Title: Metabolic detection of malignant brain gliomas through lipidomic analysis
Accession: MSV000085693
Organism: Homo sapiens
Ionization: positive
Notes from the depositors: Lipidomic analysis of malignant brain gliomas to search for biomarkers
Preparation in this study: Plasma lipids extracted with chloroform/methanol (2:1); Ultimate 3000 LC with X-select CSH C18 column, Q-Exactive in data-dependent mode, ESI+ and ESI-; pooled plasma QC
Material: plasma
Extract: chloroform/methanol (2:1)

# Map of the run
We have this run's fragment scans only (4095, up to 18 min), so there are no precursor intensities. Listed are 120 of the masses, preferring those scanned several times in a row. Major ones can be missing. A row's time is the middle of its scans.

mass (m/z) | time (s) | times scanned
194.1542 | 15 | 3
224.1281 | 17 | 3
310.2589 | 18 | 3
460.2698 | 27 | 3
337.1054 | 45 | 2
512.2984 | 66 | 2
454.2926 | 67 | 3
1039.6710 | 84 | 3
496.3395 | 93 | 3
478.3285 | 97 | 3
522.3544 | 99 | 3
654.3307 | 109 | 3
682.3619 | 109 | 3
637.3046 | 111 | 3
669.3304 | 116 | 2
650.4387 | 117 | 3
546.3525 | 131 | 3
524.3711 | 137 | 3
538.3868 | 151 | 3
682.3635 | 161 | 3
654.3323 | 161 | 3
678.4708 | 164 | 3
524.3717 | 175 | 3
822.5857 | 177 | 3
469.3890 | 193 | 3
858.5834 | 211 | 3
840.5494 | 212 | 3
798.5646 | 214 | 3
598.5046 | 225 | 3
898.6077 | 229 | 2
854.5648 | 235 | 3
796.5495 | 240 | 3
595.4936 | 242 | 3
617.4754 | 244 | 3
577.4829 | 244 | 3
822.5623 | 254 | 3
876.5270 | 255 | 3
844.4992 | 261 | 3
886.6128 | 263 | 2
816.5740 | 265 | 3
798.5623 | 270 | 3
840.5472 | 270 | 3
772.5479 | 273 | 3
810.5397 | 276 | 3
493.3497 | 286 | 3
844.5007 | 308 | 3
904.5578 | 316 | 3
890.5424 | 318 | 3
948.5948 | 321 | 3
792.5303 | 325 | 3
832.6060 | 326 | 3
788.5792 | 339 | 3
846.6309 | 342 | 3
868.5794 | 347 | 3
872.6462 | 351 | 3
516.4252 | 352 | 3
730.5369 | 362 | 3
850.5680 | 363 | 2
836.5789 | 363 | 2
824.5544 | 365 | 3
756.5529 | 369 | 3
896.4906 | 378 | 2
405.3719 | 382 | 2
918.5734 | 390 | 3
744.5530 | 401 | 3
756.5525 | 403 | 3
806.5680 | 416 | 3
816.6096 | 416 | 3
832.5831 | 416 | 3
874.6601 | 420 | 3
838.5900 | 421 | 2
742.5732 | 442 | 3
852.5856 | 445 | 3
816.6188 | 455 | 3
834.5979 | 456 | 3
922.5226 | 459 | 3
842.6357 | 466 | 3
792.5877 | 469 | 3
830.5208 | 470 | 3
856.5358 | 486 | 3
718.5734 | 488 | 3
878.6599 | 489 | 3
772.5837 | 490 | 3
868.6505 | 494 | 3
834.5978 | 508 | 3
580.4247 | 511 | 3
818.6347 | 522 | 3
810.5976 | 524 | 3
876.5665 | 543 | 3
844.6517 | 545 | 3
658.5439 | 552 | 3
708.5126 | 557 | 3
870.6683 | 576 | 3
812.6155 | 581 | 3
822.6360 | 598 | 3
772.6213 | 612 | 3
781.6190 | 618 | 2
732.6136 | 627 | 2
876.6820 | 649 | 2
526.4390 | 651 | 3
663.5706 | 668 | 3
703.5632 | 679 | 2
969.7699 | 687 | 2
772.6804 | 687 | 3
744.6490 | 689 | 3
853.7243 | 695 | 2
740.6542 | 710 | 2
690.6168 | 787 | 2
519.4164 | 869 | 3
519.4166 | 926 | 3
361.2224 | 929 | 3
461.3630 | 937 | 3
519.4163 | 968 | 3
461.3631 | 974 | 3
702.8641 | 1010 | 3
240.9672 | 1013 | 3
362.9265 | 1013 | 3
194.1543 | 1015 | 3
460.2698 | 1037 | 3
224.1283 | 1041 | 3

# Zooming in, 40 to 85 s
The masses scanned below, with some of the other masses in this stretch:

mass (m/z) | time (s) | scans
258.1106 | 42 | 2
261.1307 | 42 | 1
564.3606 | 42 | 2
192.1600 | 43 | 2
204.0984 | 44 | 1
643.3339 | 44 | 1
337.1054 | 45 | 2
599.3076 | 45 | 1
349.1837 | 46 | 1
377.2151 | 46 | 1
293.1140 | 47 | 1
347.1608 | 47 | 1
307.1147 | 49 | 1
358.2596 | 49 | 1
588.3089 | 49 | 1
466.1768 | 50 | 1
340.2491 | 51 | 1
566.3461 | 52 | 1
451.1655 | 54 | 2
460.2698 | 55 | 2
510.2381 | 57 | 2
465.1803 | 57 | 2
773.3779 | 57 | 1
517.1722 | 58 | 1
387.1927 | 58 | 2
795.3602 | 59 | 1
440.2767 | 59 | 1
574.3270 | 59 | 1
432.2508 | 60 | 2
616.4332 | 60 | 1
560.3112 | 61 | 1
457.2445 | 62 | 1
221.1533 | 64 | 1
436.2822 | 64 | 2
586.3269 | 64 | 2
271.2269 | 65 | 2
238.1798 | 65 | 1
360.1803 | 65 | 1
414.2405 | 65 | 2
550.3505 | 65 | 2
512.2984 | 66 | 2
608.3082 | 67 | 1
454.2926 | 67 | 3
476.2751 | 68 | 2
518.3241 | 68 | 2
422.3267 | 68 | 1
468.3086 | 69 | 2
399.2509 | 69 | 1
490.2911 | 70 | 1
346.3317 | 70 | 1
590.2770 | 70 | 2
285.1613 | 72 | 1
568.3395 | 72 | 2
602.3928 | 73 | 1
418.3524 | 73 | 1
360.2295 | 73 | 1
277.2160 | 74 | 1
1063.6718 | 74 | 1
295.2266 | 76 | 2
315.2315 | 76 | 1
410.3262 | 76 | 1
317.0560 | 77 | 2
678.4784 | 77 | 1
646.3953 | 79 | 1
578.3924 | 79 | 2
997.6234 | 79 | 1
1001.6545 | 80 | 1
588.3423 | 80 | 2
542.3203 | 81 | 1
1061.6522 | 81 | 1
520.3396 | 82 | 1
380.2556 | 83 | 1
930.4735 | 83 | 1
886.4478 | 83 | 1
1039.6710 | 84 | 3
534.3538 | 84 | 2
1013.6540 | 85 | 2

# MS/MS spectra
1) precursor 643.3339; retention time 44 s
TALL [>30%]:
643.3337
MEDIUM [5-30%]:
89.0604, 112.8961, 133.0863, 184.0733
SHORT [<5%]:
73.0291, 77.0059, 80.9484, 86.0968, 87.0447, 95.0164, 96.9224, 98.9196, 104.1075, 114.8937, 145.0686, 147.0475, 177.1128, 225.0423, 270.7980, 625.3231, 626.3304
Small ions: 104.1075 C5H14NO+, 89.0604 C4H9O2+, 87.0447 C4H7O2+, 86.0968 C5H12N+, 73.0291 C3H5O2+.

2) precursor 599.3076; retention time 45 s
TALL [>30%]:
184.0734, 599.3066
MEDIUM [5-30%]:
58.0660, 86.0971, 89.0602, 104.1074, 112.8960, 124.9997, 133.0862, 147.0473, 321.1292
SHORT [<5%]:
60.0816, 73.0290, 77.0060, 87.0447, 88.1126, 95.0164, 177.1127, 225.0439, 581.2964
Small ions: 104.1074 C5H14NO+, 89.0602 C4H9O2+, 88.1126 C5H14N+, 86.0971 C5H12N+, 60.0816 C3H10N+, 58.0660 C3H8N+.

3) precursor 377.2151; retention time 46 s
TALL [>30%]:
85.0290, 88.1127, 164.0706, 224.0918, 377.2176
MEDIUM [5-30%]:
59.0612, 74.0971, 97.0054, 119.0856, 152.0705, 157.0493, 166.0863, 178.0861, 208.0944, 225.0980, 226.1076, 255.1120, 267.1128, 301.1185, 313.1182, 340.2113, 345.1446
Small ions: 119.0856 C9H11+, 88.1127 C5H14N+, 85.0290 C4H5O2+, 74.0971 C4H12N+, 59.0612 C2H7N2+.

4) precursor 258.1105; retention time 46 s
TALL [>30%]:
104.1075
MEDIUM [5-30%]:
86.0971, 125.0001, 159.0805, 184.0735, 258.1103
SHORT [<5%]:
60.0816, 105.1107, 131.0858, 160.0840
Putatively Glycero-3-phosphocholine (C8H20NO6P, [M+H]+): C[N+](C)(C)CCOP(=O)([O-])OCC(O)CO.
Assigned peaks:
258.1103 = C8H21NO6P+ (precursor)
125.0001 = C2H6O4P+ loss of C6H15NO2
104.1075 = C5H14NO+ loss of C3H7O5P
86.0971 = C5H12N+ loss of C3H9O6P
60.0816 = C3H10N+ loss of C5H11O6P

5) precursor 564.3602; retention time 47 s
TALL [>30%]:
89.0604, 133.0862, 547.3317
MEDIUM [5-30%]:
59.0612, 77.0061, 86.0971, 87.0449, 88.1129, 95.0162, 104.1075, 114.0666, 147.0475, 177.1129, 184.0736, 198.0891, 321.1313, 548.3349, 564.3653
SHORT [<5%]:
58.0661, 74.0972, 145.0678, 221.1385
[M+NH4]+ of C24H50O13, probably dodecaethylene glycol, OCCOCCOCCOCCOCCOCCOCCOCCOCCOCCOCCOCCO. (p = 0.82).
Structure candidates for C24H50O13 [M+NH4]+, most likely first:
dodecaethylene glycol, OCCOCCOCCOCCOCCOCCOCCOCCOCCOCCOCCOCCO: 82%
other: 18%
Assigned peaks:
564.3653 = C24H54NO13+ (precursor)
547.3317 = C24H51O13+ loss of NH3
198.0891 = C10H14O4+•
177.1129 = C8H17O4+
133.0862 = C6H13O3+
89.0604 = C4H9O2+
87.0449 = C4H7O2+

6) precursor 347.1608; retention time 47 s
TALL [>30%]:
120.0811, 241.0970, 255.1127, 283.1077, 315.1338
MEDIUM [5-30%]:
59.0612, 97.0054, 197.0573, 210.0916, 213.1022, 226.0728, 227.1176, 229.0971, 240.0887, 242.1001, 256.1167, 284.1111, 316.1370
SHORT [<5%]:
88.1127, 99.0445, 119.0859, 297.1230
Likely formula C18H22N2O5 ([M+H]+, ion C18H23N2O5+). (p = 0.95).
Assigned peaks:
315.1338 = C17H19N2O4+ loss of CH4O
297.1230 = C17H17N2O3+
283.1077 = C16H15N2O3+
255.1127 = C15H15N2O2+ loss of C3H8O3
241.0970 = C14H13N2O2+ loss of C4H10O3
240.0887 = C11H14NO5+ loss of C7H9N
229.0971 = C13H13N2O2+ loss of C5H10O3
227.1176 = C14H15N2O+ loss of C4H8O4
226.0728 = C10H12NO5+ loss of C8H11N
213.1022 = C13H13N2O+ loss of C5H10O4
210.0916 = C14H12NO+ loss of C4H11NO4
197.0573 = C8H9N2O4+ loss of C10H14O
120.0811 = C8H10N+
119.0859 = C9H11+
99.0445 = C5H7O2+
88.1127 = C5H14N+
59.0612 = C2H7N2+

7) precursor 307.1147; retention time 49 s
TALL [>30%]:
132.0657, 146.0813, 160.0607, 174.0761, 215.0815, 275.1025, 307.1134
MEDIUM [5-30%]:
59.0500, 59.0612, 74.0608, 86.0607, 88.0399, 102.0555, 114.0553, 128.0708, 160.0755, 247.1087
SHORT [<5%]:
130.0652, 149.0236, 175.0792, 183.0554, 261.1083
Likely formula C11H18N2O8 ([M+H]+, ion C11H19N2O8+). (p = 0.96).
Structure candidates for C11H18N2O8 [M+H]+, most likely first:
CC(C(=O)O)N(CCN(CC(=O)O)CC(=O)O)CC(=O)O: 14%
COC(=O)CN(CCN(CC(=O)O)CC(=O)O)CC(=O)O (in silico): 4%
CC(CN(CC(=O)O)CC(=O)O)N(CC(=O)O)CC(=O)O: 3%
other: 79%
Assigned peaks:
307.1134 = C11H19N2O8+ (precursor)
261.1083 = C10H17N2O6+ loss of CH2O2
174.0761 = C7H12NO4+ loss of C4H7NO4
160.0755 = C10H10NO+
160.0607 = C6H10NO4+ loss of C5H9NO4
146.0813 = C6H12NO3+ loss of C5H7NO5
132.0657 = C5H10NO3+ loss of C6H9NO5
130.0652 = C9H8N+
128.0708 = C6H10NO2+ loss of C5H9NO6
114.0553 = C5H8NO2+ loss of C6H11NO6
102.0555 = C4H8NO2+
88.0399 = C3H6NO2+
86.0607 = C4H8NO+
74.0608 = C3H8NO+
59.0612 = C2H7N2+
59.0500 = C3H7O+

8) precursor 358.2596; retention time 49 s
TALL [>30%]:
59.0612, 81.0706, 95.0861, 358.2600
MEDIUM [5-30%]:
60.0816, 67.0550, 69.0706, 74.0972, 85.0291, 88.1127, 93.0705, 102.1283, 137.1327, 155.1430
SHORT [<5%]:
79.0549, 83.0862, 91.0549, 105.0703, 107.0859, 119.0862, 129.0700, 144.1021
acylcarnitine; CAR 12:1;O; C19H35NO5; [M+H]+.
Assigned peaks:
358.2600 = C19H36NO5+ (precursor)
155.1430 = C10H19O+
144.1021 = C7H14NO2+
137.1327 = C10H17+
129.0700 = C10H9+
119.0862 = C9H11+
107.0859 = C8H11+
105.0703 = C8H9+
102.1283 = C6H16N+
95.0861 = C7H11+
93.0705 = C7H9+
91.0549 = C7H7+
88.1127 = C5H14N+
85.0291 = C4H5O2+
83.0862 = C6H11+
81.0706 = C6H9+
79.0549 = C6H7+
74.0972 = C4H12N+
69.0706 = C5H9+
67.0550 = C5H7+
60.0816 = C3H10N+

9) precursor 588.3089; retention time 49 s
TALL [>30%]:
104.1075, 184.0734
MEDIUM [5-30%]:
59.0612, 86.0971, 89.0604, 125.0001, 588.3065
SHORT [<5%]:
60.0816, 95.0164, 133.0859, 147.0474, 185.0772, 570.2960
Small ions: 104.1075 C5H14NO+, 89.0604 C4H9O2+, 86.0971 C5H12N+, 59.0612 C2H7N2+.

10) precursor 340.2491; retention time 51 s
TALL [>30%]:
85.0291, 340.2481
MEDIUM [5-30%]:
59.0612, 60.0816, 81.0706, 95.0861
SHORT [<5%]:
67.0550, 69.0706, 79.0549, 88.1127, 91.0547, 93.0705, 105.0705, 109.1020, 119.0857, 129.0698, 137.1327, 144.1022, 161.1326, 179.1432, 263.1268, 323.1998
The ion is C19H34NO4+. (p = 1.00).
Assigned peaks:
340.2481 = C19H34NO4+ (precursor)
119.0857 = C9H11+
95.0861 = C7H11+
85.0291 = C4H5O2+
81.0706 = C6H9+
67.0550 = C5H7+
60.0816 = C3H10N+

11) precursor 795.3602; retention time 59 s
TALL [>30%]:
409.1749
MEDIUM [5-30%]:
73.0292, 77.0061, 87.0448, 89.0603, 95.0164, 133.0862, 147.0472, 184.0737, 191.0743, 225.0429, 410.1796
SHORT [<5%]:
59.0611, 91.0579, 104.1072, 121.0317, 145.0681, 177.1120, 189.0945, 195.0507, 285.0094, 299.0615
Small ions: 89.0603 C4H9O2+, 87.0448 C4H7O2+, 73.0292 C3H5O2+.

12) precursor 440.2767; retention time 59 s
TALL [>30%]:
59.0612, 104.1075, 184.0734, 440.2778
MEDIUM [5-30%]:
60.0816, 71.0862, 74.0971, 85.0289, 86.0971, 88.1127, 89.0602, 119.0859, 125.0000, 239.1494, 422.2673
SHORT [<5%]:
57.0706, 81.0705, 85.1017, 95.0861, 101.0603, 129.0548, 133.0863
Level 3: LPC 12:0 | C20H42NO7P | [M+H]+. Branching and the place of the chain on the backbone are not determined.
Assigned peaks:
440.2778 = C20H43NO7P+ (precursor)
422.2673 = C20H41NO6P+ loss of H2O
129.0548 = C6H9O3+
125.0000 = C2H6O4P+
119.0859 = C9H11+
104.1075 = C5H14NO+
95.0861 = C7H11+
89.0602 = C4H9O2+
88.1127 = C5H14N+
86.0971 = C5H12N+
85.0289 = C4H5O2+
74.0971 = C4H12N+
71.0862 = C5H11+
60.0816 = C3H10N+
57.0706 = C4H9+

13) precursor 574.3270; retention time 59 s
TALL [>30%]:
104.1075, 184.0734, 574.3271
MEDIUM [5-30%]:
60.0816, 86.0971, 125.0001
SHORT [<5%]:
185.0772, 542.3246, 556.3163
The ion is C26H54ClNO8P+. (p = 0.90).
Structure candidates for C26H54ClNO8P [M]+, most likely first:
CCCCCCCCC(O)C(Cl)CCCCCCCC(=O)OC(CO)CO[P+]([O-])(O)OCC[N+](C)(C)C: 14%
other: 86%
Assigned peaks:
574.3271 = C26H54ClNO8P+ (precursor)
104.1075 = C5H14NO+
86.0971 = C5H12N+
60.0816 = C3H10N+

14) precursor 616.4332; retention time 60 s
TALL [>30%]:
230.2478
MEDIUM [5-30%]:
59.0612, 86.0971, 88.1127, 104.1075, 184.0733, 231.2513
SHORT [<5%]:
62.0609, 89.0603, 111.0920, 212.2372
Small ions: 104.1075 C5H14NO+, 88.1127 C5H14N+, 86.0971 C5H12N+, 59.0612 C2H7N2+.

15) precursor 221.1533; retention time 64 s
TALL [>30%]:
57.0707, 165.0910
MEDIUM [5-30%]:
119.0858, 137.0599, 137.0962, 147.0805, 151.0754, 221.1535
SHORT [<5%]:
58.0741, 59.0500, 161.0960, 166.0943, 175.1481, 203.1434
The ion is C14H21O2+. (p = 1.00).
Assigned peaks:
221.1535 = C14H21O2+ (precursor)
165.0910 = C10H13O2+ loss of C4H8
151.0754 = C9H11O2+ loss of C5H10
147.0805 = C10H11O+ loss of C4H10O
137.0962 = C9H13O+ loss of C5H8O
137.0599 = C8H9O2+ loss of C6H12
119.0858 = C9H11+ loss of C5H10O2
57.0707 = C4H9+ loss of C10H12O2

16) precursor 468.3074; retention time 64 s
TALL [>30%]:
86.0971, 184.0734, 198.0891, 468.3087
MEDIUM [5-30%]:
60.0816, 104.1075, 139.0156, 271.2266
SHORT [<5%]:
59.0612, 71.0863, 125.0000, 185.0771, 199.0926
Lipid: LPC 14:0 (C22H46NO7P, [M+H]+).
Assigned peaks:
468.3087 = C22H47NO7P+ (precursor)
271.2266 = C16H31O3+ loss of C6H16NO4P
198.0891 = C6H17NO4P+
139.0156 = C3H8O4P+
104.1075 = C5H14NO+
86.0971 = C5H12N+
60.0816 = C3H10N+

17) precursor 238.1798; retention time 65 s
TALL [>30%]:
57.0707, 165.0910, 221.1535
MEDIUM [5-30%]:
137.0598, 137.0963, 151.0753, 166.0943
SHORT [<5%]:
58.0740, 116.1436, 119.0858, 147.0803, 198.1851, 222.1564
Tentatively 2,6-Di-tert-butyl-1,4-benzoquinone, CC(C)(C)C1=CC(=O)C=C(C(C)(C)C)C1=O (C14H20O2, [M+NH4]+). (p = 0.62).
Structure candidates for C14H20O2 [M+NH4]+, most likely first:
2,6-Di-tert-butyl-1,4-benzoquinone, CC(C)(C)C1=CC(=O)C=C(C(C)(C)C)C1=O: 62%
CC(C)(C)C1=CC(=O)C(C(C)(C)C)=CC1=O: 12%
other: 26%
Assigned peaks:
221.1535 = C14H21O2+ loss of NH3
165.0910 = C10H13O2+ loss of C4H11N
151.0753 = C9H11O2+ loss of C5H13N
137.0963 = C9H13O+ loss of C5H11NO
137.0598 = C8H9O2+ loss of C6H15N
119.0858 = C9H11+ loss of C5H13NO2
57.0707 = C4H9+ loss of C10H15NO2

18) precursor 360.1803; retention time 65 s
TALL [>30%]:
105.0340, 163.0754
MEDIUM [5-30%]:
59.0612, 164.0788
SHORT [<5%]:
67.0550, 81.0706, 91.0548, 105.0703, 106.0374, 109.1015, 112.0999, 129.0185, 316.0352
Tentatively Di(propylene glycol) dibenzoate, CC(COCC(C)OC(=O)c1ccccc1)OC(=O)c1ccccc1 (C20H22O5, [M+NH4]+). (p = 0.61).
Structure candidates for C20H22O5 [M+NH4]+, most likely first:
Di(propylene glycol) dibenzoate, CC(COCC(C)OC(=O)c1ccccc1)OC(=O)c1ccccc1: 61%
2-(2-benzoyloxypropoxy)propyl benzoate, CC(COC(=O)c1ccccc1)OCC(C)OC(=O)c1ccccc1: 14%
2-(1-benzoyloxypropan-2-yloxy)propyl benzoate, CC(COC(=O)c1ccccc1)OC(C)COC(=O)c1ccccc1: 6%
3-(3-benzoyloxypropoxy)propyl benzoate, O=C(OCCCOCCCOC(=O)c1ccccc1)c1ccccc1: 4%
other: 15%
Assigned peaks:
163.0754 = C10H11O2+ loss of C10H15NO3
105.0340 = C7H5O+

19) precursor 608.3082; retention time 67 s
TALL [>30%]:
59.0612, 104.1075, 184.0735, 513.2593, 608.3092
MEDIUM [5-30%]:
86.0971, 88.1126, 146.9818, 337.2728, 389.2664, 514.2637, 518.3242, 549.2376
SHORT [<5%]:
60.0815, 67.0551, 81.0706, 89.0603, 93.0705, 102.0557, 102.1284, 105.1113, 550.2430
Precursor loses C3H9N to 549.2376. Small ions: 104.1075 C5H14NO+, 88.1126 C5H14N+, 86.0971 C5H12N+, 59.0612 C2H7N2+.

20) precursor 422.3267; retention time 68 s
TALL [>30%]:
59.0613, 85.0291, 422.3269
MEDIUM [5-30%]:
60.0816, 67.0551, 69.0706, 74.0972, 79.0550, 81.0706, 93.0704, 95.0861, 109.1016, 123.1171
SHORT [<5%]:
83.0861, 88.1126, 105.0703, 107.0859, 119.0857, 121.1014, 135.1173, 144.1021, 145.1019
The ion is C25H44NO4+. (p = 1.00).
Assigned peaks:
422.3269 = C25H44NO4+ (precursor)
123.1171 = C9H15+
109.1016 = C8H13+
95.0861 = C7H11+
93.0704 = C7H9+
88.1126 = C5H14N+
85.0291 = C4H5O2+
81.0706 = C6H9+
79.0550 = C6H7+
74.0972 = C4H12N+
69.0706 = C5H9+
67.0551 = C5H7+
60.0816 = C3H10N+

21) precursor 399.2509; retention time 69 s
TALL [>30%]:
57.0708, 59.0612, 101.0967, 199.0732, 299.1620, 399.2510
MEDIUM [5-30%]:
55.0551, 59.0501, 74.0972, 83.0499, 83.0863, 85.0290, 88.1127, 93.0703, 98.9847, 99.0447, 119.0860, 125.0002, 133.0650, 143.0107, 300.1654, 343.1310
C18H39O7P, seen as [M+H]+; assigned to Tri(butoxyethyl)phosphate, CCCCOCCOP(=O)(OCCOCCCC)OCCOCCCC. (p = 0.92).
Structure candidates for C18H39O7P [M+H]+, most likely first:
Tri(butoxyethyl)phosphate, CCCCOCCOP(=O)(OCCOCCCC)OCCOCCCC: 92%
other: 8%
Assigned peaks:
399.2510 = C18H40O7P+ (precursor)
299.1620 = C12H28O6P+ loss of C6H12O
199.0732 = C6H16O5P+
143.0107 = C2H8O5P+
133.0650 = C9H9O+
125.0002 = C2H6O4P+
119.0860 = C9H11+
101.0967 = C6H13O+
99.0447 = C5H7O2+
98.9847 = H4O4P+
93.0703 = C7H9+
85.0290 = C4H5O2+
83.0863 = C6H11+
83.0499 = C5H7O+
59.0501 = C3H7O+
57.0708 = C4H9+
55.0551 = C4H7+

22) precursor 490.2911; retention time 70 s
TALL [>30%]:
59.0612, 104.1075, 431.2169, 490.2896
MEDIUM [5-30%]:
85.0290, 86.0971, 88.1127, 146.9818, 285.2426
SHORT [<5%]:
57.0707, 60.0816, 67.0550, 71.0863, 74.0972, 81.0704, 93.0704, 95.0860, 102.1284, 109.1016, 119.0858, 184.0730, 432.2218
Elutes with scan 16, and the two masses fit one molecule, C22H46NO7P, as [M+H]+ there and [M+Na]+ here. Lipid LPC 14:0 (C22H46NO7P, [M+Na]+); chains and positions are not fixed. (p = 0.93).
Assigned peaks:
490.2896 = C22H46NNaO7P+ (precursor)
431.2169 = C19H37NaO7P+ loss of C3H9N
285.2426 = C17H33O3+
146.9818 = C2H5NaO4P+
104.1075 = C5H14NO+
95.0860 = C7H11+
88.1127 = C5H14N+
86.0971 = C5H12N+
85.0290 = C4H5O2+
74.0972 = C4H12N+
57.0707 = C4H9+

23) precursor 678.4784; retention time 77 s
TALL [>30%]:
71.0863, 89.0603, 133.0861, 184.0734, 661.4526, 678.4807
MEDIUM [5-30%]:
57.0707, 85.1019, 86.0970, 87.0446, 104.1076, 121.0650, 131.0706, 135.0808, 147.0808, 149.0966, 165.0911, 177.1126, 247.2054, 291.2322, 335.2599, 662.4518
Precursor ion composition C35H68NO11+; no structure assigned.
Assigned peaks:
678.4807 = C35H68NO11+ (precursor)
662.4518 = C34H64NO11+ loss of CH4
661.4526 = C35H65O11+ loss of NH3
335.2599 = C21H35O3+
291.2322 = C19H31O2+
247.2054 = C17H27O+
177.1126 = C8H17O4+
165.0911 = C10H13O2+
149.0966 = C10H13O+
147.0808 = C10H11O+
135.0808 = C9H11O+
133.0861 = C6H13O3+
131.0706 = C6H11O3+
121.0650 = C8H9O+
89.0603 = C4H9O2+
87.0446 = C4H7O2+
85.1019 = C6H13+
71.0863 = C5H11+
57.0707 = C4H9+

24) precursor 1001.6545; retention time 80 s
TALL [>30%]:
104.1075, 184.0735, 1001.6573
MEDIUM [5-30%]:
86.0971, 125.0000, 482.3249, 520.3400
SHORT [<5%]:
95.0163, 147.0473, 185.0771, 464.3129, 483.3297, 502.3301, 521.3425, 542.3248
Small ions: 104.1075 C5H14NO+, 86.0971 C5H12N+.

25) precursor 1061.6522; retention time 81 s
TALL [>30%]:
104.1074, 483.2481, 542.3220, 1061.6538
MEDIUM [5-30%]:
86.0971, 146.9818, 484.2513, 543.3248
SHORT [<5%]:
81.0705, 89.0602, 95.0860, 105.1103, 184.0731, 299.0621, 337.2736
The ion is C52H100N2NaO14P2+. (p = 0.91). Likely class: Glycerophospholipids.
Assigned peaks:
1061.6538 = C52H100N2NaO14P2+ (precursor)
146.9818 = C2H5NaO4P+
104.1074 = C5H14NO+
86.0971 = C5H12N+

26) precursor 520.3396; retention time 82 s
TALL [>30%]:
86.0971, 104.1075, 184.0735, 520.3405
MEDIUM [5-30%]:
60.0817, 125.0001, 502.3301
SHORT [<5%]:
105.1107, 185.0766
Lipid: LPC 18:2 (C26H50NO7P, [M+H]+).
Assigned peaks:
520.3405 = C26H51NO7P+ (precursor)
502.3301 = C26H49NO6P+ loss of H2O
125.0001 = C2H6O4P+
104.1075 = C5H14NO+
86.0971 = C5H12N+
60.0817 = C3H10N+

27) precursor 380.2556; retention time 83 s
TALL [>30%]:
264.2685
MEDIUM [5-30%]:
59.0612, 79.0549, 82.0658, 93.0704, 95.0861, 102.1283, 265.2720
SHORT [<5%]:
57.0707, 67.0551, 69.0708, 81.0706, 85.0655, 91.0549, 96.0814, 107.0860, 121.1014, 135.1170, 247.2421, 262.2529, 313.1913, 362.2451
[M+H]+ of SPBP 18:1;O2, C18H38NO5P; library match, given at the level the spectrum supports.
Assigned peaks:
362.2451 = C18H37NO4P+ loss of H2O
135.1170 = C10H15+
121.1014 = C9H13+
107.0860 = C8H11+
96.0814 = C6H10N+
95.0861 = C7H11+
93.0704 = C7H9+
82.0658 = C5H8N+
81.0706 = C6H9+
79.0549 = C6H7+
69.0708 = C5H9+
67.0551 = C5H7+
57.0707 = C4H9+

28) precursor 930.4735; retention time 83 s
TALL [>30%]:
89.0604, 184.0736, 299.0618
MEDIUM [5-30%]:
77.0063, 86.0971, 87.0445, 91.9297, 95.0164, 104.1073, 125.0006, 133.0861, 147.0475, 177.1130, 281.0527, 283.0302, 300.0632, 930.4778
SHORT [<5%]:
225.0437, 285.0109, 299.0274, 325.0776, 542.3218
Small ions: 104.1073 C5H14NO+, 89.0604 C4H9O2+, 87.0445 C4H7O2+, 86.0971 C5H12N+.

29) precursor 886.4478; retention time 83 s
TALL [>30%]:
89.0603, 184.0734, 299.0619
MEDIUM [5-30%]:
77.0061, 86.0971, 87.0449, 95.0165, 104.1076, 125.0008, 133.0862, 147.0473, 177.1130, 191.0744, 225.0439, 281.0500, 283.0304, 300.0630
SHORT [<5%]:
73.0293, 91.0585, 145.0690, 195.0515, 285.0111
Small ions: 104.1076 C5H14NO+, 89.0603 C4H9O2+, 87.0449 C4H7O2+, 86.0971 C5H12N+.

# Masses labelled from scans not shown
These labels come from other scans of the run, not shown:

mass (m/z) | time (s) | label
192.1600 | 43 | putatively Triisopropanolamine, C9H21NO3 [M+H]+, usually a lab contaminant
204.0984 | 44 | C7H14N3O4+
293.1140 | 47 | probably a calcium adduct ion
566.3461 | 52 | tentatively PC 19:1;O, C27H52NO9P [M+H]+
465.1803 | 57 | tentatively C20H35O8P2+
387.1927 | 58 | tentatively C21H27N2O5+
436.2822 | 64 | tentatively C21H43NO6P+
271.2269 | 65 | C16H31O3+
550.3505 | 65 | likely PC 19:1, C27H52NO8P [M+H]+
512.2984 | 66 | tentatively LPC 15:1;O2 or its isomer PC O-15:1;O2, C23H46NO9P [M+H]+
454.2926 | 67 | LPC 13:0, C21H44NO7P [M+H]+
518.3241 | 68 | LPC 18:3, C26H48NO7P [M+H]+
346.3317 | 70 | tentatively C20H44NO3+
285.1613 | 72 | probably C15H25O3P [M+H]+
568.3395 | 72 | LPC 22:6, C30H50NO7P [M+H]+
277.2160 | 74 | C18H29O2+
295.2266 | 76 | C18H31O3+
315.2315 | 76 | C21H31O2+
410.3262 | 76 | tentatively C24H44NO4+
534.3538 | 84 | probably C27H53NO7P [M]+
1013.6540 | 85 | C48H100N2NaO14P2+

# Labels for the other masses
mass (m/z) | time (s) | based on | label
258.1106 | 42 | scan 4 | putatively Glycero-3-phosphocholine, C8H20NO6P [M+H]+
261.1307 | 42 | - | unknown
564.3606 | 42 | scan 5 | likely dodecaethylene glycol, C24H50O13 [M+NH4]+, usually a lab contaminant
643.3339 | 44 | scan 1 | unknown
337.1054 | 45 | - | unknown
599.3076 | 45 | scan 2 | unknown
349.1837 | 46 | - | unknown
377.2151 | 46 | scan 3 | unknown
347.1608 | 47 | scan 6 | probably C18H22N2O5 [M+H]+
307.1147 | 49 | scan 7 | probably C11H18N2O8 [M+H]+
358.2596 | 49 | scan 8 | CAR 12:1;O, C19H35NO5 [M+H]+
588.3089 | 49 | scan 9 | unknown
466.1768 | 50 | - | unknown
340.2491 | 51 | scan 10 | C19H34NO4+
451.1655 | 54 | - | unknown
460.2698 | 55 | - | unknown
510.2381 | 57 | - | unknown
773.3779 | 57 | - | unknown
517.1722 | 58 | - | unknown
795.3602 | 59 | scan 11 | unknown
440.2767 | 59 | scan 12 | LPC 12:0, C20H42NO7P [M+H]+
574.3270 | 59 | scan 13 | C26H54ClNO8P+
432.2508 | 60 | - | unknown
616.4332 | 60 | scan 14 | unknown
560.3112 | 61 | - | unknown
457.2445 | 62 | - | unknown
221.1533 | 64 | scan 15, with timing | probably [M+H]+ of the molecule that gives 238.1798 (tentatively 2,6-Di-tert-butyl-1,4-benzoquinone), usually a lab contaminant
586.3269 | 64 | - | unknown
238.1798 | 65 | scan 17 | tentatively 2,6-Di-tert-butyl-1,4-benzoquinone, C14H20O2 [M+NH4]+, usually a lab contaminant
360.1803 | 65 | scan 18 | tentatively Di(propylene glycol) dibenzoate, C20H22O5 [M+NH4]+, usually a lab contaminant
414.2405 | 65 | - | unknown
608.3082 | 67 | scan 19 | unknown
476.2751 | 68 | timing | probably [M+Na]+ of the molecule that gives 454.2926 (LPC 13:0)
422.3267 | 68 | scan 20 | C25H44NO4+
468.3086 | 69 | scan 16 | LPC 14:0, C22H46NO7P [M+H]+
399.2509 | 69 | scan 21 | Tri(butoxyethyl)phosphate, C18H39O7P [M+H]+, usually a lab contaminant
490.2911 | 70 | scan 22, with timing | probably [M+Na]+ of the molecule that gives 468.3086 (LPC 14:0)
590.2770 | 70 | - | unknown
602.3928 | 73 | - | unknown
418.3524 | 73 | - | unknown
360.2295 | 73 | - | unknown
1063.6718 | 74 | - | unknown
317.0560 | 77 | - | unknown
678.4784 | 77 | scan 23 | C35H68NO11+
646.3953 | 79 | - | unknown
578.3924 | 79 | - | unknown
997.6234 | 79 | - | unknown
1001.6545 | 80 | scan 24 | unknown
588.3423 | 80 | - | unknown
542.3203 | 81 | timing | probably [M+Na]+ of the molecule that gives 520.3396 (LPC 18:2)
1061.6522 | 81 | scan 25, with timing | probably [2M+Na]+ of the molecule that gives 520.3396 (LPC 18:2)
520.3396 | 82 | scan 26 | LPC 18:2, C26H50NO7P [M+H]+
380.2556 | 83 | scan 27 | putatively SPBP 18:1;O2, C18H38NO5P [M+H]+
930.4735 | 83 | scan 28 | unknown
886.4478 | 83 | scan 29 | unknown
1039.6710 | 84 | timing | probably [2M+H]+ of the molecule that gives 520.3396 (LPC 18:2)

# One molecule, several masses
- At 65 s, 2 masses probably come from one molecule, tentatively 2,6-Di-tert-butyl-1,4-benzoquinone (C14H20O2), usually a lab contaminant: 238.1798 [M+NH4]+ and 221.1533 [M+H]+.
- At 67 s, 2 masses probably come from one molecule, LPC 13:0 (C21H44NO7P): 454.2926 [M+H]+ and 476.2751 [M+Na]+.
- At 69 s, 2 masses probably come from one molecule, LPC 14:0 (C22H46NO7P): 468.3086 [M+H]+ and 490.2911 [M+Na]+.
- At 82 s, 4 masses probably come from one molecule, LPC 18:2 (C26H50NO7P): 520.3396 [M+H]+, 542.3203 [M+Na]+, 1039.6710 [2M+H]+ and 1061.6522 [2M+Na]+.